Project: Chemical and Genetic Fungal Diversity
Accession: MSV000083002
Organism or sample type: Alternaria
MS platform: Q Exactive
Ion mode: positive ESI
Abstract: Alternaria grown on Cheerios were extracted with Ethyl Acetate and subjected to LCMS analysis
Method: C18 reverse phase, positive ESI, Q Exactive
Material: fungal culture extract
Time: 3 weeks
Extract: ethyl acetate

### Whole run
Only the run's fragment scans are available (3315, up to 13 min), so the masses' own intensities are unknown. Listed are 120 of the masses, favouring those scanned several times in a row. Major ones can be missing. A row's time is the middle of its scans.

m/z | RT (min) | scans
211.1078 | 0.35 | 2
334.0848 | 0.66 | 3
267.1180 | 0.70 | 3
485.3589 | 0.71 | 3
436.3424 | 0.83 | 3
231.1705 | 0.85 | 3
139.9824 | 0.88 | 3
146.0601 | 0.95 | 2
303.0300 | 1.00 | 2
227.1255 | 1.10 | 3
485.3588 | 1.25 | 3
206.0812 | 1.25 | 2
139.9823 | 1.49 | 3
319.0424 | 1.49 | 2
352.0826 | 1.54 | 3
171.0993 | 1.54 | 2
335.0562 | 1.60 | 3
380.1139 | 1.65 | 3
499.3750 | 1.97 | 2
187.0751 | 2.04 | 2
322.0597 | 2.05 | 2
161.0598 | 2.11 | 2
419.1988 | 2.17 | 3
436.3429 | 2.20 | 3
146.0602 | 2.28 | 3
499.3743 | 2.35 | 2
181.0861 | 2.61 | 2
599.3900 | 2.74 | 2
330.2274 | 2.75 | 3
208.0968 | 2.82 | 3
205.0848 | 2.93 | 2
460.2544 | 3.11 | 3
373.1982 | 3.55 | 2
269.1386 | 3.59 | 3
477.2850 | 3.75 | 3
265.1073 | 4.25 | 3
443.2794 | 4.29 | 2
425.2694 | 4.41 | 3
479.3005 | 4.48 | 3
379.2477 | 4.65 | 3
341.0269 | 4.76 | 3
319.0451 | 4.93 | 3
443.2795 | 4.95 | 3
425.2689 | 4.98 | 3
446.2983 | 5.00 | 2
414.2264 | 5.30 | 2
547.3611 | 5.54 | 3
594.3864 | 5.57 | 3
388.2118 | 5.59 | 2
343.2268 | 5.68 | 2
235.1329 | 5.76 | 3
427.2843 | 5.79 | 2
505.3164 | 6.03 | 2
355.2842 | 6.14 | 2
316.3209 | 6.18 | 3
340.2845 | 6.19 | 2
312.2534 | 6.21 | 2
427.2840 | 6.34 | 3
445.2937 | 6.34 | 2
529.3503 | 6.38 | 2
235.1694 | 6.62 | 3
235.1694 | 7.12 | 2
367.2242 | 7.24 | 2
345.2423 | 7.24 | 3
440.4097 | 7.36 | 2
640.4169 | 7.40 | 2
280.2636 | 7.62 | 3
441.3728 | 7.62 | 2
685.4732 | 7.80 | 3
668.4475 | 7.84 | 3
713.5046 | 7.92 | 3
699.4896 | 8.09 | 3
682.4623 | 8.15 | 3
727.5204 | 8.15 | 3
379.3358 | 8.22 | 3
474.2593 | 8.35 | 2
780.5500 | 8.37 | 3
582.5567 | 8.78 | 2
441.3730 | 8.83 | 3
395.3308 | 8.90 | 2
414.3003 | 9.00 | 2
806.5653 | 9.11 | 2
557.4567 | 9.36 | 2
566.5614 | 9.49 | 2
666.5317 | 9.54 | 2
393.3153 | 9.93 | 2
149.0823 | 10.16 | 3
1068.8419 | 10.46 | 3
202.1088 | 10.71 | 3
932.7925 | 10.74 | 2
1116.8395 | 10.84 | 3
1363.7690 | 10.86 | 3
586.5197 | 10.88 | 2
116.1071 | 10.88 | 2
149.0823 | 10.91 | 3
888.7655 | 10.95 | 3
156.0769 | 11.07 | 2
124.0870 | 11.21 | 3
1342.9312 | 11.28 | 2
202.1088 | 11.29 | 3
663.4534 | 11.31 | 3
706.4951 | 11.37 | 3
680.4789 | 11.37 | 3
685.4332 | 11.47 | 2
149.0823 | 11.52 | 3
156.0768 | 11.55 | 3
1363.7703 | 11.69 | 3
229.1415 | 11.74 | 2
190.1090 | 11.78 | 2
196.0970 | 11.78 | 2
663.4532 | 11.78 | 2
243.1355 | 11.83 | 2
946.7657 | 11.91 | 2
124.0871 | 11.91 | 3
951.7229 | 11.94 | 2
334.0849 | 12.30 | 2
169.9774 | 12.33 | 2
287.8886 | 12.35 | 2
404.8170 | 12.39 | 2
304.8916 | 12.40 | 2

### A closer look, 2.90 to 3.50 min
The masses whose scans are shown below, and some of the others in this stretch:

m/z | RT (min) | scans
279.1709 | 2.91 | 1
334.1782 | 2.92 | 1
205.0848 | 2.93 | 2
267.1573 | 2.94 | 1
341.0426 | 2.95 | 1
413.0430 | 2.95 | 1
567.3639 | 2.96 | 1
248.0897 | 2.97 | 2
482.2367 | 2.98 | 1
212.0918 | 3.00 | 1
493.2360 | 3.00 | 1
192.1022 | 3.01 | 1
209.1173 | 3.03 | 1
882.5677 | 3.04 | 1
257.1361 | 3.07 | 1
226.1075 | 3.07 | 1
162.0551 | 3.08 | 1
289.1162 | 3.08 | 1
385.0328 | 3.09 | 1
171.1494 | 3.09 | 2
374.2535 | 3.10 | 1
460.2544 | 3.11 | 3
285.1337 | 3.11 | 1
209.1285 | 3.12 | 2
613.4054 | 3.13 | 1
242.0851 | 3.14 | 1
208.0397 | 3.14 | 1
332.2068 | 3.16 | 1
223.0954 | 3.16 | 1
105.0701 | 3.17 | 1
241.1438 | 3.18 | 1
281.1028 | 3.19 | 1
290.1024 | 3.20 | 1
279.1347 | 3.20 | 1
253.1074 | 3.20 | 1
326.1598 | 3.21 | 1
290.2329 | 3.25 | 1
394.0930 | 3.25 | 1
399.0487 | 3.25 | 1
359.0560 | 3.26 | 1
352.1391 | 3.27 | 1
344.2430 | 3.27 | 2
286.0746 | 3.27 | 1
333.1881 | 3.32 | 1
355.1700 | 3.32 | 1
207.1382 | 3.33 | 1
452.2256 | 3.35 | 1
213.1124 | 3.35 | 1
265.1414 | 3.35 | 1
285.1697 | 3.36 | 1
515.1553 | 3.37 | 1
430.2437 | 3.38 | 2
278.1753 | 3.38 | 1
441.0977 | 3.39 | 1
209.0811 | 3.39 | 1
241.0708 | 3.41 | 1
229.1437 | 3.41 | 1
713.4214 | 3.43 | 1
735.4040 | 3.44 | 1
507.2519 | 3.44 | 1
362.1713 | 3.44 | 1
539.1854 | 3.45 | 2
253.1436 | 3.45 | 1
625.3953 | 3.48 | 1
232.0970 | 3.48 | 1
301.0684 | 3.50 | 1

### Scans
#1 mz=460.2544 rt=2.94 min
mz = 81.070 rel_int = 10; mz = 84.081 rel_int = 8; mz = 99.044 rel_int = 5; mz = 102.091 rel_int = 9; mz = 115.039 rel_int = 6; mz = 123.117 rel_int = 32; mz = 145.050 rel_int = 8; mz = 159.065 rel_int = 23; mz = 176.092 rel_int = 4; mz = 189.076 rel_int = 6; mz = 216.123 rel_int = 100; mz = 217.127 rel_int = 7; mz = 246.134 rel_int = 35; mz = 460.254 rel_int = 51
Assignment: Tentative composition C22H38NO9+. Estimated probability 0.87.
Annotated peaks:
  m/z 81.070 C6H9+
  m/z 84.081 C5H10N+
  m/z 99.044 C5H7O2+
  m/z 102.091 C5H12NO+
  m/z 115.039 C5H7O3+
  m/z 123.117 C9H15+
  m/z 145.050 C6H9O4+
  m/z 159.065 C7H11O4+
  m/z 176.092 C7H14NO4+
  m/z 189.076 C8H13O5+
  m/z 216.123 C10H18NO4+
  m/z 246.134 C11H20NO5+
  m/z 460.254 C22H38NO9+ (precursor)

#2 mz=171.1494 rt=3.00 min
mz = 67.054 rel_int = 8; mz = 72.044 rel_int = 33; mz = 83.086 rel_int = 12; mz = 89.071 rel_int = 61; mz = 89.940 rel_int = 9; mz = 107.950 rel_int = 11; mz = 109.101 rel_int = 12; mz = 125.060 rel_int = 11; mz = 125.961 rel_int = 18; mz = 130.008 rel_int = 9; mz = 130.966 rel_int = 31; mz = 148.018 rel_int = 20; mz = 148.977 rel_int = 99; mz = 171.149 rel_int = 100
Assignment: The ion is C9H19N2O+. A better scan would help confirm this.

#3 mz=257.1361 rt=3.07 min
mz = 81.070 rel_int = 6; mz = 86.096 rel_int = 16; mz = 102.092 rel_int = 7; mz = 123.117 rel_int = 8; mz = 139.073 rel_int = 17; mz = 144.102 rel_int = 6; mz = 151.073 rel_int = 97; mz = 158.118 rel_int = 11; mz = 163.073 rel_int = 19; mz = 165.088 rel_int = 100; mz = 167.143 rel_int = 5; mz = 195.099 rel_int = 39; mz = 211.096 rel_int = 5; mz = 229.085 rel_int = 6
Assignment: Low-mass fragments fit 102.092 C5H12NO+, 86.096 C5H12N+, 81.070 C6H9+. Possible markers: 86.096 (leucine or isoleucine immonium). Formula: undetermined. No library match.

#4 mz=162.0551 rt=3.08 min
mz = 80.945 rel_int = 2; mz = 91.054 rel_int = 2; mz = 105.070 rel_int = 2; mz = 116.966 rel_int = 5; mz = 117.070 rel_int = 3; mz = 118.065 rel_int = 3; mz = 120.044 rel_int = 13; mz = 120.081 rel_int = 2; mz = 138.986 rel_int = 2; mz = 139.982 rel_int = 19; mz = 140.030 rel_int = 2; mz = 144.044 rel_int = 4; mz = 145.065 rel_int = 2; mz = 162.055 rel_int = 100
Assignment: C9H8NO2+; most likely C9H7NO2 as [M+H]+. No structure assigned.

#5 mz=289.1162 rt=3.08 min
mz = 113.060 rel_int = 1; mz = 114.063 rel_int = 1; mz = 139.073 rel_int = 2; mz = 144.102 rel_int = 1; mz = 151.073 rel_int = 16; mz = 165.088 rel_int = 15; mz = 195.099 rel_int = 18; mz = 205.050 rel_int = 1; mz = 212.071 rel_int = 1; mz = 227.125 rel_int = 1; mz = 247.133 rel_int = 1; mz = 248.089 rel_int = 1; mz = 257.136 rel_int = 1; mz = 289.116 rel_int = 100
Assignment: Low-mass fragments fit 144.102 C7H14NO2+, 113.060 C6H9O2+. Candidate ion formulas, none certain: C13H18N2NaO4+, score 0.10. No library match.

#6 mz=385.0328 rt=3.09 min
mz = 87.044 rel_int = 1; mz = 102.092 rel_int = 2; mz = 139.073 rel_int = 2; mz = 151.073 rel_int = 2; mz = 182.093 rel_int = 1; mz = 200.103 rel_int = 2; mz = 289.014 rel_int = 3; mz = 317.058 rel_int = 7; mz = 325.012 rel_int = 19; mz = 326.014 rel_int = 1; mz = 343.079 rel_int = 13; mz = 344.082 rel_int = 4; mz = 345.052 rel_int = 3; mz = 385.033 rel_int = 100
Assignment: Tentative composition C14H16Cl2N2NaO5+. Another ion of the same compound would help confirm this.

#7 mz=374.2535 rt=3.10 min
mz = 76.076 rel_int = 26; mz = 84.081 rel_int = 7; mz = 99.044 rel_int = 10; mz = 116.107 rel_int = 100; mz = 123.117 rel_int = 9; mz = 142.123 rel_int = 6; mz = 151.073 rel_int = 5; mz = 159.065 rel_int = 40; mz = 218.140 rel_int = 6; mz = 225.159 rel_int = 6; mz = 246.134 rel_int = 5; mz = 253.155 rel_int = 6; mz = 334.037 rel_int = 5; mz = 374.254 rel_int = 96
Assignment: Tentative composition C19H36NO6+. Estimated probability 0.51.
Annotated peaks:
  m/z 76.076 C3H10NO+
  m/z 84.081 C5H10N+
  m/z 99.044 C5H7O2+
  m/z 116.107 C6H14NO+
  m/z 123.117 C9H15+
  m/z 142.123 C8H16NO+
  m/z 159.065 C7H11O4+
  m/z 218.140 C10H20NO4+ (loss of C9H16O2)
  m/z 246.134 C11H20NO5+ (loss of C8H16O)
  m/z 374.254 C19H36NO6+ (precursor)

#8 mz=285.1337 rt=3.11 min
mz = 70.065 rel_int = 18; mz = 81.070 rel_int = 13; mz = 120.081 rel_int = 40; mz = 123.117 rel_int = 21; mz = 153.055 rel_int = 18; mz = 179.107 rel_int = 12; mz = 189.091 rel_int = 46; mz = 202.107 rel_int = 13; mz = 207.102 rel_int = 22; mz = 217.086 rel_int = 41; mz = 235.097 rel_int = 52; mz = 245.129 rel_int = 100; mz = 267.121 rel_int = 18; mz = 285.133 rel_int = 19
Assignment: Probably not a sample metabolite as such: calcium adduct ion, CaC8H25N2O6+. Estimated probability 0.55.

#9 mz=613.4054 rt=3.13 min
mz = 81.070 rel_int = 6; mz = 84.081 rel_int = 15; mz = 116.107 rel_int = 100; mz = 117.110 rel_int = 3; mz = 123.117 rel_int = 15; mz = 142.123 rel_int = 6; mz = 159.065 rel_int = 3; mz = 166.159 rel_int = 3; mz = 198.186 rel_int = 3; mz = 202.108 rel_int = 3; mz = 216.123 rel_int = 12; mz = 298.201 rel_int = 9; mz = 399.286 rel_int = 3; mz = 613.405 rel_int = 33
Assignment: C32H57N2O9+; most likely C32H56N2O9 as [M+H]+. No structure assigned. Estimated probability 0.78.
Annotated peaks:
  m/z 81.070 C6H9+
  m/z 84.081 C5H10N+
  m/z 116.107 C6H14NO+
  m/z 123.117 C9H15+
  m/z 142.123 C8H16NO+
  m/z 216.123 C10H18NO4+
  m/z 298.201 C16H28NO4+
  m/z 613.405 C32H57N2O9+ (precursor)

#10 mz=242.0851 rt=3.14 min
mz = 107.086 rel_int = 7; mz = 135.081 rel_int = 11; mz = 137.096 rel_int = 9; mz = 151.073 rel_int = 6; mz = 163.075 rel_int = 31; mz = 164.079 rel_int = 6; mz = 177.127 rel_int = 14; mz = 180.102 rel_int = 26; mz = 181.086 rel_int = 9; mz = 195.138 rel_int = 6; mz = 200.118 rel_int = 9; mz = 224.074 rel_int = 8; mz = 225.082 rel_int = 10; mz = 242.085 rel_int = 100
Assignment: Precursor loses H2O to 224.074. Low-mass fragments fit 137.096 C9H13O+, 135.081 C9H11O+, 107.086 C8H11+. Formula: undetermined. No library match.

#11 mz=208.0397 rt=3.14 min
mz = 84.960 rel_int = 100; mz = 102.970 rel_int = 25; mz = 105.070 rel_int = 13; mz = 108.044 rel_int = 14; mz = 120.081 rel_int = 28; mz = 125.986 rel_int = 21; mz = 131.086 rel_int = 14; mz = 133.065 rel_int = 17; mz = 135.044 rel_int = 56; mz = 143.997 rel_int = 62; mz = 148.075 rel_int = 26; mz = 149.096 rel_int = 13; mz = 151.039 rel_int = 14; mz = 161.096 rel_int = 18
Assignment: Formula: undetermined. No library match.

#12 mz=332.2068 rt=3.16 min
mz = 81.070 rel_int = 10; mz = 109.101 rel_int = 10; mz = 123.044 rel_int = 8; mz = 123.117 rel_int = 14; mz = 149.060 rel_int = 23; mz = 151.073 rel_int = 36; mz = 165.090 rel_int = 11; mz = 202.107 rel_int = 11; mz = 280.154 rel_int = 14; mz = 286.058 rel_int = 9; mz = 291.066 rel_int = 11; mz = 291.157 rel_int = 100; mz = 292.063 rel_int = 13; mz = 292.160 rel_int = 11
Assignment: Tentative composition C16H30NO6+. A better scan would help confirm this. Some main peaks are unassigned, so the spectrum may be mixed.

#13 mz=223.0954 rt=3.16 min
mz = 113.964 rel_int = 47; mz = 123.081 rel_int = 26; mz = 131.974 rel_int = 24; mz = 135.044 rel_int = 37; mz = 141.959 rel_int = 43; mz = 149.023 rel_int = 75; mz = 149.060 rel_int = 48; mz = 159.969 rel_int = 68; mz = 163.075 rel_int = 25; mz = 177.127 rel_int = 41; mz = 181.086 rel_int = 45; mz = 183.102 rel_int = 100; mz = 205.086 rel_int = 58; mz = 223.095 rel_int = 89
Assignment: Precursor loses H2O to 205.086, C2H2O to 181.086, C2H4O2 to 163.075. Low-mass fragments fit 123.081 C8H11O+. Formula: undetermined. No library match.

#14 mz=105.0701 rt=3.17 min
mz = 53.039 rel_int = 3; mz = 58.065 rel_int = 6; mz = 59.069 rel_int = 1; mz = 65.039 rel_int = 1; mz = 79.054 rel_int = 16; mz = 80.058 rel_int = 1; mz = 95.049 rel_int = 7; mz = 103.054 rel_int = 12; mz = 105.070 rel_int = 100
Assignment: The ion is C8H9+.

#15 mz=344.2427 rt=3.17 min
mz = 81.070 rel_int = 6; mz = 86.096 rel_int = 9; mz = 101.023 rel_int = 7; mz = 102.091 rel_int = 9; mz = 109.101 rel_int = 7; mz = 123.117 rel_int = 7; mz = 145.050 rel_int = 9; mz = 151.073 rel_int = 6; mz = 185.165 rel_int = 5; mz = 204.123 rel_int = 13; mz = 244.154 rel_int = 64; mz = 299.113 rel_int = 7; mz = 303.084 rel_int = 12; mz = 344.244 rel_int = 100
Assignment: C18H34NO5+; most likely C18H33NO5 as [M+H]+. No structure assigned. A better scan would help confirm this. Estimated probability 0.85.
Annotated peaks:
  m/z 81.070 C6H9+
  m/z 86.096 C5H12N+
  m/z 101.023 C4H5O3+
  m/z 102.091 C5H12NO+
  m/z 109.101 C8H13+
  m/z 123.117 C9H15+
  m/z 145.050 C6H9O4+ (loss of C12H25NO)
  m/z 204.123 C9H18NO4+ (loss of C9H16O)
  m/z 244.154 C12H22NO4+ (loss of C6H12O)
  m/z 344.244 C18H34NO5+ (precursor)

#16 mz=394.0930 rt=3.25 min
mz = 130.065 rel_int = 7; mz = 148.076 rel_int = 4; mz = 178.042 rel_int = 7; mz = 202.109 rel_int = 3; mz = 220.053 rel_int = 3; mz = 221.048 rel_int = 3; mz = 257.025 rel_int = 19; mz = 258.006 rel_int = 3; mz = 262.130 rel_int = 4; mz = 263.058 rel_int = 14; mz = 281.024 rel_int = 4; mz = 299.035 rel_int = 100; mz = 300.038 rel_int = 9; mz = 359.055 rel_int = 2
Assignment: C15H22Cl2N3O5+; most likely C15H18Cl2N2O5 as [M+NH4]+. No structure assigned. Estimated probability 0.82.
Annotated peaks:
  m/z 130.065 C9H8N+
  m/z 148.076 C9H10NO+
  m/z 178.042 C10H9ClN+
  m/z 257.025 C11H11Cl2N2O+ (loss of C4H11NO4)
  m/z 263.058 C13H12ClN2O2+
  m/z 299.035 C13H13Cl2N2O2+
Chance of each structure for C15H18Cl2N2O5 [M+NH4]+:
  CC(=O)Nc1ccc(C(O)C(COC(C)=O)NC(=O)C(Cl)Cl)cc1 (in silico) 0.20
  something else 0.80

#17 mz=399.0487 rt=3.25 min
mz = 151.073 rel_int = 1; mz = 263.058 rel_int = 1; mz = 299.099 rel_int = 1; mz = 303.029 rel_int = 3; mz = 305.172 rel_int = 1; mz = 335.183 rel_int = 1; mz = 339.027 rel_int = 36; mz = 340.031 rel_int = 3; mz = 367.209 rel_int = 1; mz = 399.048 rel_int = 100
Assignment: Comes out with scan 16, and the two masses fit one molecule, C15H18Cl2N2O5, as [M+NH4]+ there and [M+Na]+ here. The ion is then C15H18Cl2N2NaO5+.
Annotated peaks:
  m/z 299.099 C14H16N2NaO4+ (loss of CH2Cl2O)
  m/z 303.029 C12H13Cl2N2O3+ (loss of C3H5NaO2)
  m/z 339.027 C13H14Cl2N2NaO3+ (loss of C2H4O2)
  m/z 399.048 C15H18Cl2N2NaO5+ (precursor)

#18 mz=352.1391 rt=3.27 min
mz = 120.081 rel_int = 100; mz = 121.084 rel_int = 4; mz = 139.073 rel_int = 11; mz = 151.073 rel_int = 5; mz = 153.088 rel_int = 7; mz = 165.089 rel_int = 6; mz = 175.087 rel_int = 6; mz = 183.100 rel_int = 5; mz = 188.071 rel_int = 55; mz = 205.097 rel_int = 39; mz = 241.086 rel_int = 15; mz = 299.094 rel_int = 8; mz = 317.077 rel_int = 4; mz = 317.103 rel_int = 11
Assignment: Tentative composition C17H22NO7+. Estimated probability 0.61.
Annotated peaks:
  m/z 188.071 C11H10NO2+ (loss of C6H12O5)
  m/z 241.086 C15H13O3+
  m/z 317.103 C17H17O6+ (loss of H2O + NH3)

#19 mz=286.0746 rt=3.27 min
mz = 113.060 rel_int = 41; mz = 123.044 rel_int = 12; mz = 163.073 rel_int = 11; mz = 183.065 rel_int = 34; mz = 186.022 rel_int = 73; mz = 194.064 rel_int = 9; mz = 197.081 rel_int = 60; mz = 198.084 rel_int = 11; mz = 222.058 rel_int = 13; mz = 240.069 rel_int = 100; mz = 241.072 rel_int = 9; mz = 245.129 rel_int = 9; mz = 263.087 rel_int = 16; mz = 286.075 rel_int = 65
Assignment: C12H16NO5S+; most likely C12H15NO5S as [M+H]+. No structure assigned. Estimated probability 0.87.
Annotated peaks:
  m/z 113.060 C6H9O2+ (loss of C6H7NO3S)
  m/z 123.044 C7H7O2+ (loss of C5H9NO3S)
  m/z 183.065 C9H11O4+ (loss of C3H5NOS)
  m/z 186.022 C7H8NO3S+ (loss of C5H8O2)
  m/z 194.064 C10H12NOS+ (loss of C2H4O4)
  m/z 197.081 C10H13O4+ (loss of C2H3NOS)
  m/z 222.058 C11H12NO2S+ (loss of CH2O2 + H2O)
  m/z 240.069 C11H14NO3S+ (loss of CH2O2)
  m/z 286.075 C12H16NO5S+ (precursor)
Chance of each structure for C12H15NO5S [M+H]+:
  Proline, 4-hydroxy-1-[(4-methylphenyl)sulfonyl]-, (4R)-, Cc1ccc(S(=O)(=O)N2CC(O)CC2C(=O)O)cc1 0.15
  faropenem, CC(O)C1C(=O)N2C(C(=O)O)=C(C3CCCO3)SC12 0.04
  something else 0.81

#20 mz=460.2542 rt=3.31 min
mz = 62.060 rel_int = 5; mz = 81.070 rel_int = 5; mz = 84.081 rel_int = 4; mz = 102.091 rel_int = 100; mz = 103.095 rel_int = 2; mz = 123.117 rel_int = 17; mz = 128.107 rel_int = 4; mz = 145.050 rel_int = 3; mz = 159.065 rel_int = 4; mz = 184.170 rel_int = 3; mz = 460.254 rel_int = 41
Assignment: Tentative composition C22H38NO9+. A better scan would help confirm this. Estimated probability 0.77.
Annotated peaks:
  m/z 62.060 C2H8NO+
  m/z 81.070 C6H9+
  m/z 102.091 C5H12NO+
  m/z 123.117 C9H15+
  m/z 128.107 C7H14NO+
  m/z 159.065 C7H11O4+
  m/z 460.254 C22H38NO9+ (precursor)

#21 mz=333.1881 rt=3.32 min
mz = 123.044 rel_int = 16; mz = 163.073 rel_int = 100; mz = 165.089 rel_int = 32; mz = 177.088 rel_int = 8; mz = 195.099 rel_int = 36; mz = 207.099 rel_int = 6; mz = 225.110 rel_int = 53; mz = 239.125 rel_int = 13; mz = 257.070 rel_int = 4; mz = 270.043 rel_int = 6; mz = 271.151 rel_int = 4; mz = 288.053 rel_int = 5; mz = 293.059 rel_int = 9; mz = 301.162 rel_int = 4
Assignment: Tentatively COCNc1nc(N(CO)COC)nc(N(COC)COC)n1 or a related isomer (C12H24N6O5, [M+H]+). Estimated probability 0.51.
Annotated peaks:
  m/z 123.044 C7H7O2+
  m/z 163.073 C6H7N6+
  m/z 165.089 C6H9N6+
  m/z 177.088 C7H9N6+
  m/z 239.125 C9H15N6O2+
  m/z 271.151 C10H19N6O3+ (loss of C2H6O2)

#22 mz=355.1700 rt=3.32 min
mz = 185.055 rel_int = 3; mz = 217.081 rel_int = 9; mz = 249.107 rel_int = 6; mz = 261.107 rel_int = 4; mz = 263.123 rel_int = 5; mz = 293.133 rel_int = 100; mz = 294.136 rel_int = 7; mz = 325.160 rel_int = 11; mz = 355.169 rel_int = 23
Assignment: Elutes with scan 21, and together they fit one molecule, C12H24N6O5, as [M+H]+ there and [M+Na]+ here. The ion is then C12H24N6NaO5+.
Annotated peaks:
  m/z 249.107 C8H14N6NaO2+ (loss of C4H10O3)
  m/z 263.123 C9H16N6NaO2+ (loss of C3H8O3)
  m/z 293.133 C10H18N6NaO3+ (loss of C2H6O2)
  m/z 325.160 C11H22N6NaO4+ (loss of CH2O)
  m/z 355.169 C12H24N6NaO5+ (precursor)
Chance of each structure for C12H24N6O5 [M+Na]+:
  COCN(COC)c1nc(NCO)nc(N(COC)COC)n1 0.20
  COCNc1nc(N(CO)COC)nc(N(COC)COC)n1 0.15
  something else 0.65

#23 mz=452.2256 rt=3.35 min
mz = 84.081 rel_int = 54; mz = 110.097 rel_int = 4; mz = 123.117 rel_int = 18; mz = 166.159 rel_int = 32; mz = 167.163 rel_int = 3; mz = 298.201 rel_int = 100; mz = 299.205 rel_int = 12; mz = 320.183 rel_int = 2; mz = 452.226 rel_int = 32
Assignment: [M+Na]+ of C21H35NO8; best candidate, uncertain: COC(=O)CCC(=O)OCCN1C(C)(C)CC(OC(=O)CCC(=O)OC)CC1(C)C. Estimated probability 0.52.
Annotated peaks:
  m/z 84.081 C5H10N+
  m/z 110.097 C7H12N+
  m/z 123.117 C9H15+
  m/z 166.159 C11H20N+
  m/z 298.201 C16H28NO4+ (loss of C5H7NaO4)
  m/z 452.226 C21H35NNaO8+ (precursor)
Chance of each structure for C21H35NO8 [M+Na]+:
  COC(=O)CCC(=O)OCCN1C(C)(C)CC(OC(=O)CCC(=O)OC)CC1(C)C 0.52
  something else 0.48

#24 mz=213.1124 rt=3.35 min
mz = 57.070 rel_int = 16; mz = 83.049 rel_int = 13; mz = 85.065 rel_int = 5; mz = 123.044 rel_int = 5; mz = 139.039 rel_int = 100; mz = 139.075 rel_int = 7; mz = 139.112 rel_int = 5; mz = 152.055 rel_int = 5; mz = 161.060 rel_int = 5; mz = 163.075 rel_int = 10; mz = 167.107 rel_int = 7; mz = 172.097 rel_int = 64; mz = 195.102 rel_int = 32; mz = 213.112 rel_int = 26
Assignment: C11H17O4+; most likely C11H16O4 as [M+H]+. No structure assigned. Estimated probability 0.98.
Annotated peaks:
  m/z 57.070 C4H9+ (loss of C7H8O4)
  m/z 83.049 C5H7O+ (loss of C6H10O3)
  m/z 85.065 C5H9O+ (loss of C6H8O3)
  m/z 123.044 C7H7O2+ (loss of C4H10O2)
  m/z 139.039 C7H7O3+ (loss of C4H10O)
  m/z 139.075 C8H11O2+ (loss of C3H6O2)
  m/z 139.112 C9H15O+ (loss of C2H2O3)
  m/z 161.060 C10H9O2+
  m/z 163.075 C10H11O2+
  m/z 167.107 C10H15O2+ (loss of CH2O2)
  m/z 195.102 C11H15O3+ (loss of H2O)
  m/z 213.112 C11H17O4+ (precursor)

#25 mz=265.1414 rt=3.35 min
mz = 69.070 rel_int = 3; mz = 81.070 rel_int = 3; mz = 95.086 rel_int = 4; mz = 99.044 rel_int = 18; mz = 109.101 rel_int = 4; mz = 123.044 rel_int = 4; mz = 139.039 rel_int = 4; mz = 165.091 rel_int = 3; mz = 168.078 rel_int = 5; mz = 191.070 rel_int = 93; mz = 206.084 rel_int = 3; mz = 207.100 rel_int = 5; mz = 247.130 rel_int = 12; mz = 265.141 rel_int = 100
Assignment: Precursor loses H2O to 247.130. Low-mass fragments fit 99.044 C5H7O2+. Formula: undetermined. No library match.

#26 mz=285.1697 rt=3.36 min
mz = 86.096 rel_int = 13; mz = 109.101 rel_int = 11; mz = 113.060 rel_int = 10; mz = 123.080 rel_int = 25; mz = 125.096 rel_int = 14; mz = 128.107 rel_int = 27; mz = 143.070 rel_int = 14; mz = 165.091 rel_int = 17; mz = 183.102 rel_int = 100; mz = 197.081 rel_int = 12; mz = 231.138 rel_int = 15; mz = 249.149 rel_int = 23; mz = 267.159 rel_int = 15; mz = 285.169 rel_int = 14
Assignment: Level 4: C15H25O5+.
Annotated peaks:
  m/z 109.101 C8H13+ (loss of C7H12O5)
  m/z 113.060 C6H9O2+ (loss of C9H16O3)
  m/z 123.080 C8H11O+ (loss of C7H14O4)
  m/z 125.096 C8H13O+ (loss of C7H12O4)
  m/z 143.070 C7H11O3+ (loss of C8H14O2)
  m/z 165.091 C10H13O2+ (loss of C5H12O3)
  m/z 183.102 C10H15O3+ (loss of C5H10O2)
  m/z 197.081 C10H13O4+ (loss of C5H12O)
  m/z 231.138 C15H19O2+ (loss of 3 H2O)
  m/z 249.149 C15H21O3+ (loss of 2 H2O)
  m/z 267.159 C15H23O4+ (loss of H2O)
  m/z 285.169 C15H25O5+ (precursor)

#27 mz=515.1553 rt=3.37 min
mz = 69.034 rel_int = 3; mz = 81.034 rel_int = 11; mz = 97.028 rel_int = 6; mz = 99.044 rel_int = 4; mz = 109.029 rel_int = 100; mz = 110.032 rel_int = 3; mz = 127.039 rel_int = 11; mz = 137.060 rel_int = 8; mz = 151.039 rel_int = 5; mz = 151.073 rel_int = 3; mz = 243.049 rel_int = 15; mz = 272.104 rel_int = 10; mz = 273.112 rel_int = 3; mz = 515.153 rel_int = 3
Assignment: Low-mass fragments fit 137.060 C8H9O2+, 127.039 C6H7O3+, 109.029 C6H5O2+, 97.028 C5H5O2+, 81.034 C5H5O+. Formula: undetermined. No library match.

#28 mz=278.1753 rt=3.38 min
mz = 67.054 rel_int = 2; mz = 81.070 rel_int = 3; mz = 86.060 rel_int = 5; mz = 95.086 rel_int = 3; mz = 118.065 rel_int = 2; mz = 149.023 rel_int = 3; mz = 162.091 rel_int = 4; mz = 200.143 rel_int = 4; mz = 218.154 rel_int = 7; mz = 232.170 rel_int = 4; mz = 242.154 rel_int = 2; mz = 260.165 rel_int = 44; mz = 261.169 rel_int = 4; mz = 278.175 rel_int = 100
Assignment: C16H24NO3+; most likely C16H23NO3 as [M+H]+. No structure assigned. Estimated probability 0.75.
Annotated peaks:
  m/z 67.054 C5H7+
  m/z 81.070 C6H9+ (loss of C10H15NO3)
  m/z 86.060 C4H8NO+ (loss of C12H16O2)
  m/z 95.086 C7H11+ (loss of C9H13NO3)
  m/z 118.065 C8H8N+ (loss of C8H16O3)
  m/z 149.023 C8H5O3+ (loss of C8H19N)
  m/z 162.091 C10H12NO+ (loss of C6H12O2)
  m/z 200.143 C14H18N+ (loss of C2H6O3)
  m/z 218.154 C14H20NO+ (loss of C2H4O2)
  m/z 232.170 C15H22NO+ (loss of CH2O2)
  m/z 242.154 C16H20NO+ (loss of 2 H2O)
  m/z 260.165 C16H22NO2+ (loss of H2O)
  m/z 278.175 C16H24NO3+ (precursor)

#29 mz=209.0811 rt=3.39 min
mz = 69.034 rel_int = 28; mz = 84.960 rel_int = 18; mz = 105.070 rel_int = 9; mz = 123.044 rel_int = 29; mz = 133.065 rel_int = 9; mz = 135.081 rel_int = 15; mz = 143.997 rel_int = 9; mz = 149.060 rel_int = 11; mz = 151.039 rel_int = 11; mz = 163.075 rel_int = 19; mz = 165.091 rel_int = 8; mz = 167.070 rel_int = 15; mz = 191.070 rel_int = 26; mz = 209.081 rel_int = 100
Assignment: Formula only (level 4): ion C11H13O4+; adduct uncertain.
Annotated peaks:
  m/z 69.034 C4H5O+ (loss of C7H8O3)
  m/z 105.070 C8H9+ (loss of C3H4O4)
  m/z 123.044 C7H7O2+ (loss of C4H6O2)
  m/z 133.065 C9H9O+ (loss of C2H4O3)
  m/z 135.081 C9H11O+ (loss of C2H2O3)
  m/z 149.060 C9H9O2+ (loss of C2H4O2)
  m/z 151.039 C8H7O3+ (loss of C3H6O)
  m/z 163.075 C10H11O2+ (loss of CH2O2)
  m/z 165.091 C10H13O2+ (loss of CO2)
  m/z 167.070 C9H11O3+ (loss of C2H2O)
  m/z 191.070 C11H11O3+ (loss of H2O)
  m/z 209.081 C11H13O4+ (precursor)

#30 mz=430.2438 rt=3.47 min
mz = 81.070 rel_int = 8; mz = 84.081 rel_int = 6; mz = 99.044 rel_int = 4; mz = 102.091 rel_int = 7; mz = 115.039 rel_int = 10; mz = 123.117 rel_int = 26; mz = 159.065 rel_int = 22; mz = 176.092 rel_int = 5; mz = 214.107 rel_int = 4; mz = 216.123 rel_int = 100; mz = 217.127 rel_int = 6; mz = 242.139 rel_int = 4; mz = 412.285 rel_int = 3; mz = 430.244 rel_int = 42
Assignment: Comes out with scan 23, and the two masses fit one molecule, C21H35NO8, as [M+Na]+ there and [M+H]+ here. Likely COC(=O)CCC(=O)OCCN1C(C)(C)CC(OC(=O)CCC(=O)OC)CC1(C)C (C21H35NO8, [M+H]+). Estimated probability 0.78.
Annotated peaks:
  m/z 81.070 C6H9+
  m/z 84.081 C5H10N+ tetrahydropyridinium (piperidine type)
  m/z 102.091 C5H12NO+
  m/z 115.039 C5H7O3+ from *C(=O)CCC(=O)OC
  m/z 123.117 C9H15+
  m/z 159.065 C7H11O4+ from *CCOC(=O)CCC(=O)OC
  m/z 176.092 C7H14NO4+
  m/z 216.123 C10H18NO4+
  m/z 242.139 C12H20NO4+ (loss of C9H16O4)
  m/z 430.244 C21H36NO8+ (precursor)
Chance of each structure for C21H35NO8 [M+H]+:
  COC(=O)CCC(=O)OCCN1C(C)(C)CC(OC(=O)CCC(=O)OC)CC1(C)C 0.78
  something else 0.22

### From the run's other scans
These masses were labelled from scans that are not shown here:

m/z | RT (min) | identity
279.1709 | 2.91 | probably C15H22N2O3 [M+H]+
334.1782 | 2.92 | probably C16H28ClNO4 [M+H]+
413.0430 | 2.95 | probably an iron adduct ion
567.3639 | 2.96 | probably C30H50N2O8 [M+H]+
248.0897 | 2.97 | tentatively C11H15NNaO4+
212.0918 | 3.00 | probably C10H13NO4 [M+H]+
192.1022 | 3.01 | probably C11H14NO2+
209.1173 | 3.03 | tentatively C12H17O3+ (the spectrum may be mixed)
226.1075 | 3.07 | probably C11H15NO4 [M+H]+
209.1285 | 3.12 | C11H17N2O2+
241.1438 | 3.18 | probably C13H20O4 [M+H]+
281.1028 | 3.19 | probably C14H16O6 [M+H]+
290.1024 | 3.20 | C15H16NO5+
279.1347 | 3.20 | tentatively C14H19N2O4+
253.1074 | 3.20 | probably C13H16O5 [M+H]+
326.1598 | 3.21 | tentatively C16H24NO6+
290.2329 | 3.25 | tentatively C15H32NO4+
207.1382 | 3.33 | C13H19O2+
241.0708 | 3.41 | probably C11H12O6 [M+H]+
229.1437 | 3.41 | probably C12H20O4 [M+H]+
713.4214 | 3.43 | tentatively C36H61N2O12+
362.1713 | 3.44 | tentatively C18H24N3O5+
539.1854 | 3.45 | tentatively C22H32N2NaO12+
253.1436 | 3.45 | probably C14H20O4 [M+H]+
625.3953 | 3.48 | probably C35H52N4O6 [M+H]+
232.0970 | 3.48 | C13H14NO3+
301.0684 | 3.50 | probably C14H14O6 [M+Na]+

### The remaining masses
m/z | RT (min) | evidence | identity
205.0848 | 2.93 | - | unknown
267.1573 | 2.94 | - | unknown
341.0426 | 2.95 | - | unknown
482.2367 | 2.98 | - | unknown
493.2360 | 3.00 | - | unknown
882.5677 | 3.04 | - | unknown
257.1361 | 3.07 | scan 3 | unknown
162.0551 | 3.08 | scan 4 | probably C9H7NO2 [M+H]+
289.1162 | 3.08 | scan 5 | unknown
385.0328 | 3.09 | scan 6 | tentatively C14H16Cl2N2NaO5+
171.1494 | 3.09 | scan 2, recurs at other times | probably C9H19N2O+ (perhaps background, or a peak's tail)
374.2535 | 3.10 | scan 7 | tentatively C19H36NO6+
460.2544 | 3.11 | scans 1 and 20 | tentatively C22H38NO9+
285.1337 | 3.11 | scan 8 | probably a calcium adduct ion
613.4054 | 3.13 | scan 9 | probably C32H56N2O9 [M+H]+
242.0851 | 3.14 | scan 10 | unknown
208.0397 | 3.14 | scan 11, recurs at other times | unknown (perhaps background, or a peak's tail)
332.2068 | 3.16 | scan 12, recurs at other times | tentatively C16H30NO6+ (the spectrum may be mixed) (perhaps background, or a peak's tail)
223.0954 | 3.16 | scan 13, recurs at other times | unknown (perhaps background, or a peak's tail)
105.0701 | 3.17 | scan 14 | probably C8H9+
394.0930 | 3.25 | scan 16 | probably C15H18Cl2N2O5 [M+NH4]+
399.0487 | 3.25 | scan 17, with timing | probably [M+Na]+ of the molecule that gives 394.0930 (C15H18Cl2N2O5)
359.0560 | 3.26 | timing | probably [M+H-H2O]+ of the molecule that gives 394.0930 (C15H18Cl2N2O5)
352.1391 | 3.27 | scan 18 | tentatively C17H22NO7+
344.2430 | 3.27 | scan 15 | probably C18H33NO5 [M+H]+
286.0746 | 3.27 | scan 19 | probably C12H15NO5S [M+H]+
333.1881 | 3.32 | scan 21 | tentatively COCNc1nc(N(CO)COC)nc(N(COC)COC)n1 or an isomer, C12H24N6O5 [M+H]+, usually a lab contaminant
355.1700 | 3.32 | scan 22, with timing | probably [M+Na]+ of the molecule that gives 333.1881 (tentatively COCNc1nc(N(CO)COC)nc(N(COC)COC)n1 or an isomer), usually a lab contaminant
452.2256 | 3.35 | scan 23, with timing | probably [M+Na]+ of the molecule that gives 430.2437 (C21H35NO8), usually a lab contaminant
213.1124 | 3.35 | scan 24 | probably C11H16O4 [M+H]+
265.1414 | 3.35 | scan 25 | unknown
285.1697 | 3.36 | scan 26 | C15H25O5+
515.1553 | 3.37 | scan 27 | unknown
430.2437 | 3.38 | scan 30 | likely COC(=O)CCC(=O)OCCN1C(C)(C)CC(OC(=O)CCC(=O)OC)CC1(C)C, C21H35NO8 [M+H]+, usually a lab contaminant
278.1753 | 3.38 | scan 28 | probably C16H23NO3 [M+H]+
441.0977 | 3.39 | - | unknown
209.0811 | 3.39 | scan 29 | C11H13O4+
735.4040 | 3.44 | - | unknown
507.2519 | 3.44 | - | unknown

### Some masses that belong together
- At 3.25 min, 3 masses probably come from one molecule, C15H18Cl2N2O5: 394.0930 [M+NH4]+, 399.0487 [M+Na]+ and 359.0560 [M+H-H2O]+.
- At 3.32 min, 2 masses probably come from one molecule, tentatively COCNc1nc(N(CO)COC)nc(N(COC)COC)n1 or an isomer (C12H24N6O5), usually a lab contaminant: 333.1881 [M+H]+ and 355.1700 [M+Na]+.
- At 3.38 min, 2 masses probably come from one molecule, likely COC(=O)CCC(=O)OCCN1C(C)(C)CC(OC(=O)CCC(=O)OC)CC1(C)C (C21H35NO8), usually a lab contaminant: 430.2437 [M+H]+ and 452.2256 [M+Na]+.